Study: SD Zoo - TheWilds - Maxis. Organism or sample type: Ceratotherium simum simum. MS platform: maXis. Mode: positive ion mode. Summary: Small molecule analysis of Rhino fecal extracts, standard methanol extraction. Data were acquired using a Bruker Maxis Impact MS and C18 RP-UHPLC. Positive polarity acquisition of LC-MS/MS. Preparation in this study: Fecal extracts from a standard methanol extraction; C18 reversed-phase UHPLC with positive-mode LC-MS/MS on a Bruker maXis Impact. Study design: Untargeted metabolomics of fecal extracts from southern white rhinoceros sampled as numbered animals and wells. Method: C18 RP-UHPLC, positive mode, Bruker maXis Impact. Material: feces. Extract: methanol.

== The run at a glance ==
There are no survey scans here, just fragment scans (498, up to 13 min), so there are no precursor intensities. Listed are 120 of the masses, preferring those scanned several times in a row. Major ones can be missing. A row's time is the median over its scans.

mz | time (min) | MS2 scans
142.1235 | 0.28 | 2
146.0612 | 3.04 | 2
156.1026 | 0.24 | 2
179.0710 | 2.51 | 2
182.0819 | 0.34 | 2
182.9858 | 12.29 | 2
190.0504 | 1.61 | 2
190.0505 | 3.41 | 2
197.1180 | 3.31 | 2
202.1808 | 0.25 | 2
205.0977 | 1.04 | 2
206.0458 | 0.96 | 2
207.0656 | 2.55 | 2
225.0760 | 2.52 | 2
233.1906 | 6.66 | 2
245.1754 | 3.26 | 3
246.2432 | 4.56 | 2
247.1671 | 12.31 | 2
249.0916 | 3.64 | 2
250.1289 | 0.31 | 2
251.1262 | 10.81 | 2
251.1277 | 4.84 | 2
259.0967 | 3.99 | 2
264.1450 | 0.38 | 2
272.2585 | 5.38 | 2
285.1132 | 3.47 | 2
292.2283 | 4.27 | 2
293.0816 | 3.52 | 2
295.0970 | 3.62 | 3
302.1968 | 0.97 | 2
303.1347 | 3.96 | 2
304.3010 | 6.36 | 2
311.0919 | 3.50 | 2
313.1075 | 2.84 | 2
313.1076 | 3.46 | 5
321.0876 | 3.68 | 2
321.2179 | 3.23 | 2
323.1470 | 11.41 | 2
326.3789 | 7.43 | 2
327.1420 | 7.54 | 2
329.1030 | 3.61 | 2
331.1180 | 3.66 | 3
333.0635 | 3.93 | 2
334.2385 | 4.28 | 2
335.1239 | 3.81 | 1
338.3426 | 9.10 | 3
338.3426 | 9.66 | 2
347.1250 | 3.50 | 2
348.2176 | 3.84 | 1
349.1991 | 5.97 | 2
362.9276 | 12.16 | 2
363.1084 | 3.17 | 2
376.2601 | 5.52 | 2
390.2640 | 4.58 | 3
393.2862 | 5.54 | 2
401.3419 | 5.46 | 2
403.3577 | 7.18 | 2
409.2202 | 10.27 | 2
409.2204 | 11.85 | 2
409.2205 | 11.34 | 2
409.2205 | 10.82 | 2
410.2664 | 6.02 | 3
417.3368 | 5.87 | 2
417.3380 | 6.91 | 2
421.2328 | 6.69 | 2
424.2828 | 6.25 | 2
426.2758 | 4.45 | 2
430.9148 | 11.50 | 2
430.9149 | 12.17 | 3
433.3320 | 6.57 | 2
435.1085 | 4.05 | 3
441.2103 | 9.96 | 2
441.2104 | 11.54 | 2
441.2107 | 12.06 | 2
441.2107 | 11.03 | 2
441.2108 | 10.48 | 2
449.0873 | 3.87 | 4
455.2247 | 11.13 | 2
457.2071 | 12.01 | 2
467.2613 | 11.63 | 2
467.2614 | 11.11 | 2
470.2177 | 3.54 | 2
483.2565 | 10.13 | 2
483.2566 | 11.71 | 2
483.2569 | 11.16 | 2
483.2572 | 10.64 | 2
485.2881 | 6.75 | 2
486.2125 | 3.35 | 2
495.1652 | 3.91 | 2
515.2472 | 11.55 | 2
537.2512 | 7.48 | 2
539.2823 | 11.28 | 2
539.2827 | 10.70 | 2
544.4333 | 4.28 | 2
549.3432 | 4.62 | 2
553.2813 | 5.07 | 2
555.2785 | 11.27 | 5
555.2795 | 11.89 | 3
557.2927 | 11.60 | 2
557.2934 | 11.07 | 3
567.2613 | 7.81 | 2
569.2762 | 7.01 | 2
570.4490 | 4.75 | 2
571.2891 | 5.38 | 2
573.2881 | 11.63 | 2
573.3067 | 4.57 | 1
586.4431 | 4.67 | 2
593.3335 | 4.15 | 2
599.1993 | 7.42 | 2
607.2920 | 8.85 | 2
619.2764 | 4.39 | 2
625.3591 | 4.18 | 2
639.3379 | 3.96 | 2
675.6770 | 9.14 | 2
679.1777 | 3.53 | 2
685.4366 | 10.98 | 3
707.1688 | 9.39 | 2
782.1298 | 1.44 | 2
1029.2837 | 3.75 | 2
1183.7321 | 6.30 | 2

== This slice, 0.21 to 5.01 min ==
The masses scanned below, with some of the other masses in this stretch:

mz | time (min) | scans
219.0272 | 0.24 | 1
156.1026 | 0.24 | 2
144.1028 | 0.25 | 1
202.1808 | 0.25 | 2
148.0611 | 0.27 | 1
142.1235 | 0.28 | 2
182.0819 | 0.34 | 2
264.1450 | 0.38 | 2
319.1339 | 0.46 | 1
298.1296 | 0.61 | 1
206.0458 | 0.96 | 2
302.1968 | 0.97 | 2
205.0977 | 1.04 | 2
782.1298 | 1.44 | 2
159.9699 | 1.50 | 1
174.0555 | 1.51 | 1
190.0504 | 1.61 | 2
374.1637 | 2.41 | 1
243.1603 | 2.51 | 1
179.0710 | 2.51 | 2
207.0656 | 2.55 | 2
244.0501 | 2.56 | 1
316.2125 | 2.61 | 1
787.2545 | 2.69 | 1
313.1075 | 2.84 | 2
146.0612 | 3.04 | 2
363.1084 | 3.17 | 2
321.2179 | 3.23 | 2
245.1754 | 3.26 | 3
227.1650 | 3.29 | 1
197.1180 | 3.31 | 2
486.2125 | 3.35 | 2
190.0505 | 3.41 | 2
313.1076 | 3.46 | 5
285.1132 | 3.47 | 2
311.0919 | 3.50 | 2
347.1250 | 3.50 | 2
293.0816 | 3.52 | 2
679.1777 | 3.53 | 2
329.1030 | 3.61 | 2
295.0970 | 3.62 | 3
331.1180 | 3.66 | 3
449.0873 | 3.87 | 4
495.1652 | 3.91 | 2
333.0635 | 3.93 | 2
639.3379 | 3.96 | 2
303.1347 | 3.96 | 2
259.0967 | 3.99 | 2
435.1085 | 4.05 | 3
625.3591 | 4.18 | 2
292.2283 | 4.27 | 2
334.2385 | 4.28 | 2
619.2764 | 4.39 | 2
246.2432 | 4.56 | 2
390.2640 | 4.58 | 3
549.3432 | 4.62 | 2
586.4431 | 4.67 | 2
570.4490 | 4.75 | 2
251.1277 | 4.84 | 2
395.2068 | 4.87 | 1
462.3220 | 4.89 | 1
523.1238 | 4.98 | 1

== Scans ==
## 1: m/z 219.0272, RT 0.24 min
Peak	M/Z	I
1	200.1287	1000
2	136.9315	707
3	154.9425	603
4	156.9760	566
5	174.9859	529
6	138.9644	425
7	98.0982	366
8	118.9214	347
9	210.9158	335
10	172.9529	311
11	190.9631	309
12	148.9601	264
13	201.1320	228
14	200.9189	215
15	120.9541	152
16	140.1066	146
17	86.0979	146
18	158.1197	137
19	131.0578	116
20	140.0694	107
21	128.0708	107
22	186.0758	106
Reads as inorganic or metal-containing ion. This scan alone may not settle the call.

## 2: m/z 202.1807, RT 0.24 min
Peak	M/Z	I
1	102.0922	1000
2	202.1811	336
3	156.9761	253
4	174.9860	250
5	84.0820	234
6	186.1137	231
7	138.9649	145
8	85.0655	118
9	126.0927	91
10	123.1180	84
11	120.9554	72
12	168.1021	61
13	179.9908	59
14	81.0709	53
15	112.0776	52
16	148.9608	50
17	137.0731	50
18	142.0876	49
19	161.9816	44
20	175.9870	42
[M+H]+ of C11H23NO2; best candidate, uncertain: 4-Hydroxy-1-(2-hydroxyethyl)-2,2,6,6-tetramethylpiperidine, CC1(C)CC(O)CC(C)(C)N1CCO.
Possible structures for C11H23NO2 [M+H]+ (probability):
  4-Hydroxy-1-(2-hydroxyethyl)-2,2,6,6-tetramethylpiperidine, CC1(C)CC(O)CC(C)(C)N1CCO 0.51
  1-(2-hydroxyethyl)-2,2,5,5-tetramethylpiperidin-4-ol, CC1(C)CN(CCO)C(C)(C)CC1O 0.03
  something else 0.46
Fragment ions:
  202.1811 C11H24NO2+ precursor
  123.1180 C9H15+
  102.0922 C5H12NO+
  85.0655 C5H9O+
  84.0820 C5H10N+
  81.0709 C6H9+

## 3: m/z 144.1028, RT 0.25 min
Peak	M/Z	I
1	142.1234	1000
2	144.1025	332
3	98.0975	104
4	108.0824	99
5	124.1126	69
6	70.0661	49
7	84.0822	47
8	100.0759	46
Ion formula C7H14NO2+; adduct and structure open. Much of the strong signal is not assigned to this ion.

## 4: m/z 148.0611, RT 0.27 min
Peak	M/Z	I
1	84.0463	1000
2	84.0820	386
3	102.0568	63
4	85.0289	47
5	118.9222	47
Ion formula probably C5H10NO4+. This scan alone may not settle the call. Much of the strong signal is not assigned to this ion.

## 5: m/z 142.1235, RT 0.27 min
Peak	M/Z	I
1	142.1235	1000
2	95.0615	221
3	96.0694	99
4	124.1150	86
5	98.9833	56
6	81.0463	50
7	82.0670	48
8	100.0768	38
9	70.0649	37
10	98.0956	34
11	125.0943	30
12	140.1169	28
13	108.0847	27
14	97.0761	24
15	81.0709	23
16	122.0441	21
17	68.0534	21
Ion formula C8H16NO+; adduct and structure open. This scan alone may not settle the call.

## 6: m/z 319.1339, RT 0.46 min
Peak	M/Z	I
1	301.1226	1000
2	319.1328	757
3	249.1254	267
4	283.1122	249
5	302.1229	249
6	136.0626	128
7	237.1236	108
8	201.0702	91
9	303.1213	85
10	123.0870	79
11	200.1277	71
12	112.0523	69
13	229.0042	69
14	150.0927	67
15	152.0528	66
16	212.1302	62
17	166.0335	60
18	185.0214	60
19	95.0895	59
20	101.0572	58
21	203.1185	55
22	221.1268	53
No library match. Formula: undetermined. Mass differences fit 2 H2O to 283.1122. By mass alone: 150.0927 C9H12NO+.

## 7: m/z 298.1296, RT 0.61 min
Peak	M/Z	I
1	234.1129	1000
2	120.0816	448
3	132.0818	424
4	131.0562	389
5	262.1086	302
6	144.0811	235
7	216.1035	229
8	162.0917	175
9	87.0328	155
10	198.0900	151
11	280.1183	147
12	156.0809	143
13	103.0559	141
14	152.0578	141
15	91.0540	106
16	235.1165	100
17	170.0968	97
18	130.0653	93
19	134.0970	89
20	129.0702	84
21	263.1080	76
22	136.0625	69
C14H20NO6+; most likely C14H19NO6 as [M+H]+. No structure assigned. Likely class: Carboxylic acids and derivatives.
Possible structures for C14H19NO6 [M+H]+ (probability):
  O=C(O)C(Cc1ccccc1)NCC1(O)OCC(O)C1O 0.28
  O=CC(NC(Cc1ccccc1)C(=O)O)C(O)C(O)CO (in silico) 0.05
  O=C(O)C(Cc1ccccc1)N=CC(O)C(O)C(O)CO (in silico) 0.03
  something else 0.64
Fragment ions:
  280.1183 C14H18NO5+ (H2O lost)
  262.1086 C14H16NO4+ (2 H2O lost)
  234.1129 C13H16NO3+ (CH2O2 + H2O lost)
  216.1035 C13H14NO2+
  198.0900 C10H14O4+•
  170.0968 C12H12N+
  162.0917 C10H12NO+
  156.0809 C11H10N+
  144.0811 C10H10N+
  134.0970 C9H12N+
  132.0818 C9H10N+
  130.0653 C9H8N+
  129.0702 C10H9+
  120.0816 C8H10N+
  103.0559 C8H7+
  91.0540 C7H7+

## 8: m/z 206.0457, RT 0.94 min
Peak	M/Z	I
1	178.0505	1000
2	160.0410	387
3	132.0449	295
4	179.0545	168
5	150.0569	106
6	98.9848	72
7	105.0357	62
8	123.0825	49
[M+H]+ of C10H7NO4; best candidate, uncertain: xanthurenic acid, O=C(O)c1cc(O)c2cccc(O)c2n1.
Possible structures for C10H7NO4 [M+H]+ (probability):
  xanthurenic acid, O=C(O)c1cc(O)c2cccc(O)c2n1 0.66
  6-hydroxykynurenic acid, O=C(O)c1cc(=O)c2cc(O)ccc2[nH]1 0.04
  something else 0.30
Fragment ions:
  178.0505 C9H8NO3+ (CO lost)
  160.0410 C9H6NO2+ (CH2O2 lost)
  150.0569 C8H8NO2+ (C2O2 lost)
  132.0449 C8H6NO+ (C2H2O3 lost)

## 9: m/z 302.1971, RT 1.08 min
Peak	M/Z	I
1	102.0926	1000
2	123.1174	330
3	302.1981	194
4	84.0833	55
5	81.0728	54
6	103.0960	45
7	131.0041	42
[M+H]+ of C15H27NO5; best candidate, uncertain: CC1(C)CC(OC(=O)CCC(=O)O)CC(C)(C)N1CCO.
Possible structures for C15H27NO5 [M+H]+ (probability):
  CC1(C)CC(OC(=O)CCC(=O)O)CC(C)(C)N1CCO 0.65
  CC1(C)CC(O)CC(C)(C)N1CCOC(=O)CCC(=O)O 0.05
  CCON1C(C)(C)CC(OC(=O)CCC(=O)O)CC1(C)C 0.04
  CC(O)N1C(C)(C)CC(OC(=O)CCC(=O)O)CC1(C)C 0.03
  something else 0.23
Fragment ions:
  302.1981 C15H28NO5+ precursor
  123.1174 C9H15+
  102.0926 C5H12NO+

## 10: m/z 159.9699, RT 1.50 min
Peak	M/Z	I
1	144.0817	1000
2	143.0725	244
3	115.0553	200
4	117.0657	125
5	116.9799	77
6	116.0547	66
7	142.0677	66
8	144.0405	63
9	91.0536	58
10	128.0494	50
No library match. Formula: undetermined.

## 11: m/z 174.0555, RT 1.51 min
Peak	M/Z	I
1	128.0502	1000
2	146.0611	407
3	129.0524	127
[M+H]+ of C10H7NO2; best candidate, uncertain: 2-quinolinecarboxylic acid, O=C(O)c1ccc2ccccc2n1.
Possible structures for C10H7NO2 [M+H]+ (probability):
  2-quinolinecarboxylic acid, O=C(O)c1ccc2ccccc2n1 0.64
  something else 0.36
Fragment ions:
  146.0611 C9H8NO+ (CO lost)
  128.0502 C9H6N+ (CH2O2 lost)

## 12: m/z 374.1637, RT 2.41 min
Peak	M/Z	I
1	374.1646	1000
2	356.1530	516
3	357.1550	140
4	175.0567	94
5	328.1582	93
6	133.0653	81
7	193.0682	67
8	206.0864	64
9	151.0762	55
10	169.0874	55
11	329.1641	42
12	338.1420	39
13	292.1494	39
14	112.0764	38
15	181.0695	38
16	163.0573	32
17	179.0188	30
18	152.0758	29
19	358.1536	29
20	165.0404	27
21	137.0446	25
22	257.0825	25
C17H28NO6S+; most likely C17H27NO6S as [M+H]+. No structure assigned.
Fragment ions:
  374.1646 C17H28NO6S+ precursor
  356.1530 C17H26NO5S+ (H2O lost)
  338.1420 C17H24NO4S+ (2 H2O lost)
  328.1582 C16H26NO4S+ (CH2O2 lost)
  206.0864 C8H16NO3S+
  193.0682 C11H13OS+
  181.0695 C10H13OS+
  169.0874 C9H13O3+
  165.0404 C5H9O6+
  152.0758 C5H14NO2S+
  151.0762 C9H11O2+
  137.0446 C4H9O5+
  133.0653 C9H9O+
  112.0764 C6H10NO+

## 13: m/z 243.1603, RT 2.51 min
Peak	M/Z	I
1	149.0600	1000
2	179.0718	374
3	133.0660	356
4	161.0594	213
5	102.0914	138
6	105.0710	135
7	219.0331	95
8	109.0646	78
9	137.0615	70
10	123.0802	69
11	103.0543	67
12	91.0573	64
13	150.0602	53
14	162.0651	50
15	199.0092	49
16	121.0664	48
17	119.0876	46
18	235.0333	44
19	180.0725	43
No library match. Formula: undetermined.

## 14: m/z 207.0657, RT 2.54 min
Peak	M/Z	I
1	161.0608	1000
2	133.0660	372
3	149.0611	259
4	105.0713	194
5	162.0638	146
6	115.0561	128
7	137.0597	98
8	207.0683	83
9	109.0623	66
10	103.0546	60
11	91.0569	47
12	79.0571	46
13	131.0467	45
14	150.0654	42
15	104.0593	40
C11H11O4+; most likely C11H10O4 as [M+H]+. No structure assigned.
Fragment ions:
  207.0683 C11H11O4+ precursor
  161.0608 C10H9O2+ (CH2O2 lost)
  149.0611 C9H9O2+ (C2H2O2 lost)
  137.0597 C8H9O2+ (C3H2O2 lost)
  133.0660 C9H9O+ (C2H2O3 lost)
  105.0713 C8H9+
  103.0546 C8H7+

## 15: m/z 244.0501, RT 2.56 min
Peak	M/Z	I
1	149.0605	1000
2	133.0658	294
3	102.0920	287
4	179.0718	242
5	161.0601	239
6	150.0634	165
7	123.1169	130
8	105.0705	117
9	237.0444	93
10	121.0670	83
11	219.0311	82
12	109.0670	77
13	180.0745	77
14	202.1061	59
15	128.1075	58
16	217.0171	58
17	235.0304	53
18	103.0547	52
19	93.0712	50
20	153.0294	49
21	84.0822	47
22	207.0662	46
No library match. Formula: undetermined. By mass alone: 93.0712 C7H9+.

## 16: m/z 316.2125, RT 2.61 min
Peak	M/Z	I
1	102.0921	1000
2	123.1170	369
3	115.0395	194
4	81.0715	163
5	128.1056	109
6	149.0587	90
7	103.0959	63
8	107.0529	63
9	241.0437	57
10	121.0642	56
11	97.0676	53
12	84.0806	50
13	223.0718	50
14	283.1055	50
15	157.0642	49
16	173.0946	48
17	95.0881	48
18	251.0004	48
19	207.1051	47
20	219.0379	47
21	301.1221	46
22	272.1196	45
C16H30NO5+; most likely C16H29NO5 as [M+H]+. No structure assigned. This scan alone may not settle the call.
Possible structures for C16H29NO5 [M+H]+ (probability):
  COC(=O)CCC(=O)OCCN1C(C)(C)CC(O)CC1(C)C 0.17
  COC(=O)CCC(=O)OC1CC(C)(C)N(CCO)C(C)(C)C1 (in silico) 0.04
  something else 0.79
Fragment ions:
  123.1170 C9H15+
  115.0395 C5H7O3+
  102.0921 C5H12NO+
  84.0806 C5H10N+

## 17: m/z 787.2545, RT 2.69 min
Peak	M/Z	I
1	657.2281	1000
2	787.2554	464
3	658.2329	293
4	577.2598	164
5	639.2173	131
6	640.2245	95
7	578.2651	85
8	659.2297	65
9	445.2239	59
Ion formula probably C31H44N6O16P+.

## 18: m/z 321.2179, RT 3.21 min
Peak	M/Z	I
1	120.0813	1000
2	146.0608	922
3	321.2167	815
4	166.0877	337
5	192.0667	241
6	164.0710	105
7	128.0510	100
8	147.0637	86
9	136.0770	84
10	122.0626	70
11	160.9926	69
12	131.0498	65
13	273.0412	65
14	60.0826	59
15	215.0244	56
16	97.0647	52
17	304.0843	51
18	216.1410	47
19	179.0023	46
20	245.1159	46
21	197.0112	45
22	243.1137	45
Ion formula probably C18H29N2O3+.
Possible structures for C18H28N2O3 [M+H]+ (probability):
  2-(octylcarbamoylamino)-3-phenylpropanoic acid, CCCCCCCCNC(=O)NC(Cc1ccccc1)C(=O)O 0.06
  NCCCCCCCCC(=O)NC(Cc1ccccc1)C(=O)O (in silico) 0.04
  something else 0.90
Fragment ions:
  321.2167 C18H29N2O3+ precursor
  216.1410 C14H18NO+
  192.0667 C10H10NO3+
  166.0877 C9H12NO2+
  164.0710 C9H10NO2+
  146.0608 C9H8NO+
  136.0770 C8H10NO+
  131.0498 C9H7O+
  128.0510 C9H6N+
  120.0813 C8H10N+
  97.0647 C6H9O+

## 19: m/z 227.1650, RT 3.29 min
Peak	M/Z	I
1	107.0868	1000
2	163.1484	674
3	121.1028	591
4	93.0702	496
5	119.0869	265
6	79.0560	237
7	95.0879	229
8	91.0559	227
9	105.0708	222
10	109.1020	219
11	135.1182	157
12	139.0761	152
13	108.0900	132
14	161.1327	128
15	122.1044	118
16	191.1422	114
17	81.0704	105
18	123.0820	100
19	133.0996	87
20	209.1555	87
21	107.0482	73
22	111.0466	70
Level 3: related to the [M+H]+ ion of gamma-Dodecalactone, CCCCCCCCC1CCC(=O)O1, with +CO (+27.9949 Da). Ion C13H23O3+, neutral C13H22O3. The scaffold is a hypothesis.
Fragment ions:
  163.1484 C12H19+ (CH2O2 + H2O lost)
  139.0761 C8H11O2+ (C5H12O lost)
  135.1182 C10H15+ (C3H8O3 lost)
  123.0820 C8H11O+
  121.1028 C9H13+
  109.1020 C8H13+
  107.0868 C8H11+
  105.0708 C8H9+
  93.0702 C7H9+
  81.0704 C6H9+

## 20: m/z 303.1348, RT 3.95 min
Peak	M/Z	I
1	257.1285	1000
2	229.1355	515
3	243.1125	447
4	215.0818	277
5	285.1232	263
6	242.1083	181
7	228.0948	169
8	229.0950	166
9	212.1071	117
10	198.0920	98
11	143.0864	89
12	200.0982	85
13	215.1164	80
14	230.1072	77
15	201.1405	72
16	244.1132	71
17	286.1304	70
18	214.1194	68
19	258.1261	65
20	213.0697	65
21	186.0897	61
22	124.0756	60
C16H19N2O4+; most likely C16H18N2O4 as [M+H]+. No structure assigned.
Possible structures for C16H18N2O4 [M+H]+ (probability):
  C=CC1=C(C)C(=O)NC1=CC1=C(C)C(CCC(=O)O)C(=O)N1 0.14
  C=CC1=C(C)C(=CC2=C(C)C(CCC(=O)O)C(=O)N2)NC1=O 0.13
  something else 0.73
Fragment ions:
  285.1232 C16H17N2O3+ (H2O lost)
  257.1285 C15H17N2O2+ (CH2O2 lost)
  229.1355 C14H17N2O+ (C2H2O3 lost)
  215.0818 C12H11N2O2+ (C4H8O2 lost)
  212.1071 C14H14NO+ (C2H5NO3 lost)
  201.1405 C13H17N2+
  198.0920 C13H12NO+
  143.0864 C11H11+
  124.0756 C7H10NO+

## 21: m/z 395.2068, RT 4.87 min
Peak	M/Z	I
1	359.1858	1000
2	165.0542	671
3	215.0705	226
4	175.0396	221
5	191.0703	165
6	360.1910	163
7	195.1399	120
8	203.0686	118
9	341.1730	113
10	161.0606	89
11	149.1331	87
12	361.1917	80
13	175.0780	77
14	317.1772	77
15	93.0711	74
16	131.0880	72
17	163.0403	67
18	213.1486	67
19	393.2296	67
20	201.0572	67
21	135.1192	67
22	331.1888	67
C21H31O7+; most likely C21H30O7 as [M+H]+. No structure assigned.
Fragment ions:
  359.1858 C21H27O5+ (2 H2O lost)
  317.1772 C19H25O4+ (C2H6O3 lost)
  215.0705 C13H11O3+
  213.1486 C12H21O3+
  201.0572 C12H9O3+
  195.1399 C12H19O2+
  191.0703 C11H11O3+
  175.0396 C10H7O3+
  163.0403 C9H7O3+
  161.0606 C10H9O2+
  149.1331 C11H17+
  93.0711 C7H9+

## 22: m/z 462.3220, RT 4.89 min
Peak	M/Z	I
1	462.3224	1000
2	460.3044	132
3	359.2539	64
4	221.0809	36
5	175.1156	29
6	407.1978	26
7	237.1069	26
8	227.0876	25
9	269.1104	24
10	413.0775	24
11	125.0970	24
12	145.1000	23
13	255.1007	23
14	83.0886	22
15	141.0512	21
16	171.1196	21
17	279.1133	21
Ion formula probably C27H44NO5+.

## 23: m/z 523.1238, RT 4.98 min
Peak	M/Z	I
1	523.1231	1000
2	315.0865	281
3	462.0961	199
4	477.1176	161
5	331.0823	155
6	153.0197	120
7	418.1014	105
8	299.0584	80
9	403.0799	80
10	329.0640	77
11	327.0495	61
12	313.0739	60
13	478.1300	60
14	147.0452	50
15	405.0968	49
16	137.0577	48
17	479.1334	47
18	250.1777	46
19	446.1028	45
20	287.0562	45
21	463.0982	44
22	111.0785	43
C27H23O11+; most likely C27H22O11 as [M+H]+. No structure assigned. This scan alone may not settle the call.
Fragment ions:
  523.1231 C27H23O11+ precursor
  479.1334 C26H23O9+ (CO2 lost)
  478.1300 C26H22O9+•
  477.1176 C26H21O9+ (CH2O2 lost)
  462.0961 C25H18O9+•
  446.1028 C25H18O8+•
  405.0968 C23H17O7+
  331.0823 C17H15O7+
  315.0865 C17H15O6+
  313.0739 C17H13O6+
  299.0584 C16H11O6+
  287.0562 C15H11O6+
  153.0197 C7H5O4+
  147.0452 C9H7O2+

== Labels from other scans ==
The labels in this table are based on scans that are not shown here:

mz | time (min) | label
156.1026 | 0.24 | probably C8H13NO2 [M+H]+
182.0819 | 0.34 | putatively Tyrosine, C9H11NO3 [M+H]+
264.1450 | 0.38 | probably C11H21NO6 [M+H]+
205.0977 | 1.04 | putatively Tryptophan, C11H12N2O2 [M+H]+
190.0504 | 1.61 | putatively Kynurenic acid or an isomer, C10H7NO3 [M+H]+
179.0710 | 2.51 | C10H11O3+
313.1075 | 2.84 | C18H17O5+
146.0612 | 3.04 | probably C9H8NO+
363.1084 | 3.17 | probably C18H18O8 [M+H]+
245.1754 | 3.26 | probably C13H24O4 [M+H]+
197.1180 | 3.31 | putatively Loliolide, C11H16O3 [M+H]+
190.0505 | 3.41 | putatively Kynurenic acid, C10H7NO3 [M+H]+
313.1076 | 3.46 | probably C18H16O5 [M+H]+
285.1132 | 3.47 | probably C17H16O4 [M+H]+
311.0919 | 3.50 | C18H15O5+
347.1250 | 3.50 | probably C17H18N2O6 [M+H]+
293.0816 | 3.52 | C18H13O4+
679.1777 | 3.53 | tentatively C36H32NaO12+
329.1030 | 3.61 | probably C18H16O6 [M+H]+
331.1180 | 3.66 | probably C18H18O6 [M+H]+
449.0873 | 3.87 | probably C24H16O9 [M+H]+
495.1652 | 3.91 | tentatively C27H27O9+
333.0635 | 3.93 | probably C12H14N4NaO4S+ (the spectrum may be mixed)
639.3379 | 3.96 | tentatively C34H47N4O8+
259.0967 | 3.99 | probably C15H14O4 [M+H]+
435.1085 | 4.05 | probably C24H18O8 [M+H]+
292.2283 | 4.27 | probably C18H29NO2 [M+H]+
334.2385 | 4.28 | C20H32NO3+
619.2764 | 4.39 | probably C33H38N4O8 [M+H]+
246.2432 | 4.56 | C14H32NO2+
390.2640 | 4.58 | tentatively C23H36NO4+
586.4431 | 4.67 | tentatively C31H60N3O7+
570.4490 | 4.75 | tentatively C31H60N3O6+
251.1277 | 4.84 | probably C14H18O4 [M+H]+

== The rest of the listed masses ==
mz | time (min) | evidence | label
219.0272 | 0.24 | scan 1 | probably an inorganic or metal-containing ion
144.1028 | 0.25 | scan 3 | probably C7H14NO2+ (the spectrum may be mixed)
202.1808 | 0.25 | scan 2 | tentatively 4-Hydroxy-1-(2-hydroxyethyl)-2,2,6,6-tetramethylpiperidine, C11H23NO2 [M+H]+, usually a lab contaminant
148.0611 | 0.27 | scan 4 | tentatively C5H10NO4+ (the spectrum may be mixed)
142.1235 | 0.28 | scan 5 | probably C8H16NO+
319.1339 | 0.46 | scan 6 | not assigned
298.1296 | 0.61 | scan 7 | probably C14H19NO6 [M+H]+
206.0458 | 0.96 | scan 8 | tentatively xanthurenic acid, C10H7NO4 [M+H]+
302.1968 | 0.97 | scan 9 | tentatively CC1(C)CC(OC(=O)CCC(=O)O)CC(C)(C)N1CCO, C15H27NO5 [M+H]+, usually a lab contaminant
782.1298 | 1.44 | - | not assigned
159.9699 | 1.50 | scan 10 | not assigned
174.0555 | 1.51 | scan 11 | tentatively 2-quinolinecarboxylic acid, C10H7NO2 [M+H]+
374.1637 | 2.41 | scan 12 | probably C17H27NO6S [M+H]+
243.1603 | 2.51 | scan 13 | not assigned
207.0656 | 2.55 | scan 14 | probably C11H10O4 [M+H]+
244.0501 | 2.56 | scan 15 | not assigned
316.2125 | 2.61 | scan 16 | probably C16H29NO5 [M+H]+
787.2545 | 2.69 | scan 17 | tentatively C31H44N6O16P+
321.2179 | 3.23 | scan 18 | tentatively C18H29N2O3+
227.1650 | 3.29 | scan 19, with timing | probably [M+H-H2O]+ of the molecule that gives 245.1754 (C13H24O4)
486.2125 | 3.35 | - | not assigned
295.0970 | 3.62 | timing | probably [M+H-2H2O]+ of the molecule that gives 331.1180 (C18H18O6)
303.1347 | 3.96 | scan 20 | probably C16H18N2O4 [M+H]+
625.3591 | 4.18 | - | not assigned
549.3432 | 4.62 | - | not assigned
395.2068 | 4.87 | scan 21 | probably C21H30O7 [M+H]+
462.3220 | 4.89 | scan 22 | tentatively C27H44NO5+
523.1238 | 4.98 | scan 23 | probably C27H22O11 [M+H]+

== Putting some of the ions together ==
- At 3.26 min, 2 masses probably come from one molecule, C13H24O4: 245.1754 [M+H]+ and 227.1650 [M+H-H2O]+.
- At 3.66 min, 2 masses probably come from one molecule, C18H18O6: 331.1180 [M+H]+ and 295.0970 [M+H-2H2O]+.